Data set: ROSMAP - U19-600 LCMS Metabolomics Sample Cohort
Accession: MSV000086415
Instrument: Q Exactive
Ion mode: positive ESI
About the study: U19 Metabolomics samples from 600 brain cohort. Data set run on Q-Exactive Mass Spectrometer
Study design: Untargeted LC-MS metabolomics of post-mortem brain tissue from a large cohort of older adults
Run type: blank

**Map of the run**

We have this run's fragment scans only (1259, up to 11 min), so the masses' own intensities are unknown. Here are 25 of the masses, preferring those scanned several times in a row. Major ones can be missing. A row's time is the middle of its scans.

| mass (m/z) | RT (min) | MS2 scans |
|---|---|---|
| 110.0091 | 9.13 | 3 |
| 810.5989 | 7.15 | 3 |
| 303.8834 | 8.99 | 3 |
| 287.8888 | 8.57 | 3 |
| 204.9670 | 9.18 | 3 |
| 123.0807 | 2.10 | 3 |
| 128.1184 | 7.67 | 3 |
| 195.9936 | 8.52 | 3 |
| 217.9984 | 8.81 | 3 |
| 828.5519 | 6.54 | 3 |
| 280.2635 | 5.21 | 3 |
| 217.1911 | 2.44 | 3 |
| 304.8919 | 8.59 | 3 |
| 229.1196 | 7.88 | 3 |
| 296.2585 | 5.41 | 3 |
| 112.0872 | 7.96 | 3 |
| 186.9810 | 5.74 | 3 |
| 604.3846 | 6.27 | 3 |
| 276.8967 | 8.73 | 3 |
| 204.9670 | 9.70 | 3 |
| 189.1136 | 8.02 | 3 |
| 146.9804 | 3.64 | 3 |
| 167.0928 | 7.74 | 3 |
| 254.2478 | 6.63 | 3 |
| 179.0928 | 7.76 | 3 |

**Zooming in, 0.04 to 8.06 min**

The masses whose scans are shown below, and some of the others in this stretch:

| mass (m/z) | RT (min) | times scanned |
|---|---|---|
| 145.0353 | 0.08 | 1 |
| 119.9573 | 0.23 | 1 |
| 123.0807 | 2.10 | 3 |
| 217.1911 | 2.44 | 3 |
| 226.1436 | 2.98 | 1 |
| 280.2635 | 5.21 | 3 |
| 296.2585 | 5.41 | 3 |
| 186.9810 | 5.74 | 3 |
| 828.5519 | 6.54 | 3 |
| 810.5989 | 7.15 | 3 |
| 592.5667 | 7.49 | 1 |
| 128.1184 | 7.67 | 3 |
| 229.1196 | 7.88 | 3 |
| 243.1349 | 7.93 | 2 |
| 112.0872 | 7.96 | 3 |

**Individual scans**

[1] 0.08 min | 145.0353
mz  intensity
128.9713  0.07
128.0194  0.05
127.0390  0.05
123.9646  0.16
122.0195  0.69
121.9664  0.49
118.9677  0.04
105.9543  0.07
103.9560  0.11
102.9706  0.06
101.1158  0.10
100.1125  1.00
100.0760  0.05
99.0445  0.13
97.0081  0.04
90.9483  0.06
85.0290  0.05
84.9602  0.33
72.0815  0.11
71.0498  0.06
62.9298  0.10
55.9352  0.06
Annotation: Unassigned.

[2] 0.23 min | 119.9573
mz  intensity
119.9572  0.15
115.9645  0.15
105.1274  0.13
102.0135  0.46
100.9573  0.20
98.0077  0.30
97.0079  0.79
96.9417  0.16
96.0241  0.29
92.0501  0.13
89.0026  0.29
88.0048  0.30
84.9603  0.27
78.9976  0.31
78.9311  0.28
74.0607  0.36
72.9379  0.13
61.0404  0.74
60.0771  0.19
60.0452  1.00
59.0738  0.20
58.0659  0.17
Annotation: Reads as inorganic or metal-containing ion. A better scan would help confirm this.

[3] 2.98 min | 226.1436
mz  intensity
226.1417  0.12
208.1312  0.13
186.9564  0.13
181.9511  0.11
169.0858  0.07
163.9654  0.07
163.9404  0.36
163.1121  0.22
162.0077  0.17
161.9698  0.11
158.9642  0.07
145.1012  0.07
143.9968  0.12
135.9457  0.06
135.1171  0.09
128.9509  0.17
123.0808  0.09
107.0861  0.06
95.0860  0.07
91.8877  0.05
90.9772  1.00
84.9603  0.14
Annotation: Best ion formula, uncertain: C12H20NO3+. Another ion of the same compound would help confirm this. Some main peaks are unassigned, so the spectrum may be mixed.

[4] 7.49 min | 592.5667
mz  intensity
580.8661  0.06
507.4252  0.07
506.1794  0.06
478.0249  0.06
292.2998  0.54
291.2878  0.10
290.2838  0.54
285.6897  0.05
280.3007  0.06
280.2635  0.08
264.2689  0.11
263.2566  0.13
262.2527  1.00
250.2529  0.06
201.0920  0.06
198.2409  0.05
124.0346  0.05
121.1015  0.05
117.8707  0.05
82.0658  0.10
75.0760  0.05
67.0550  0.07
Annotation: A weak lead: Cer 38:2;O2, C38H73NO3, [M+H]+.
Peaks:
- 67.0550 = C5H7+
- 82.0658 = C5H8N+
- 121.1015 = C9H13+
- 250.2529 = C17H32N+
- 262.2527 = C18H32N+
- 264.2689 = C18H34N+
- 280.2635 = C18H34NO+
- 280.3007 = C19H38N+
- 290.2838 = C20H36N+
- 292.2998 = C20H38N+

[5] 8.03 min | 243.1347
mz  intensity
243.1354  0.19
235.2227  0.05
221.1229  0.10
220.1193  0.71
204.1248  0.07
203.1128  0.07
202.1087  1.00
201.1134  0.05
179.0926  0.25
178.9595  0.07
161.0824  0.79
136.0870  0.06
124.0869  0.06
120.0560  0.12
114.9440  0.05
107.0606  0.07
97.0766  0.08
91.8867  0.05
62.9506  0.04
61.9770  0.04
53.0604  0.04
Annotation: Best ion formula, uncertain: C12H15N6+. Another ion of the same compound would help confirm this.
Peaks:
- 97.0766 = C5H9N2+ loss of C7H6N4
- 107.0606 = C6H7N2+ loss of C6H8N4
- 120.0560 = C6H6N3+ loss of C6H9N3
- 124.0869 = C6H10N3+ loss of C6H5N3
- 136.0870 = C7H10N3+ loss of C5H5N3
- 161.0824 = C8H9N4+ loss of C4H6N2
- 201.1134 = C11H13N4+ loss of CH2N2
- 202.1087 = C10H12N5+ loss of C2H3N
- 204.1248 = C10H14N5+ loss of C2HN
- 243.1354 = C12H15N6+ (precursor)

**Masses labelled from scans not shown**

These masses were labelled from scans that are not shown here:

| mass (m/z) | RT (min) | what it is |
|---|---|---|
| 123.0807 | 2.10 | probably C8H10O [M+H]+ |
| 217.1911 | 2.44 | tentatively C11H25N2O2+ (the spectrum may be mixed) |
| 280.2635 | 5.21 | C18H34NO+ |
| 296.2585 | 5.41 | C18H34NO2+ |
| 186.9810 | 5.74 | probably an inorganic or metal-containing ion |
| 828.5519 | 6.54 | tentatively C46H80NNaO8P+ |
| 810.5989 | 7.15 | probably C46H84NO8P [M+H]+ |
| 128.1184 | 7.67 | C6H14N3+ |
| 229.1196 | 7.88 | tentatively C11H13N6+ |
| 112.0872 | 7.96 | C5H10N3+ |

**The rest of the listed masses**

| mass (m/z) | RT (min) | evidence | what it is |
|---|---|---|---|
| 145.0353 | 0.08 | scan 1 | unassigned |
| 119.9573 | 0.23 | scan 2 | probably an inorganic or metal-containing ion |
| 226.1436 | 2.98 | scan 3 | tentatively C12H20NO3+ (the spectrum may be mixed) |
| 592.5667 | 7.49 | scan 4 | tentatively Cer 38:2;O2, C38H73NO3 [M+H]+ |
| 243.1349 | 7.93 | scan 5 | tentatively C12H15N6+ |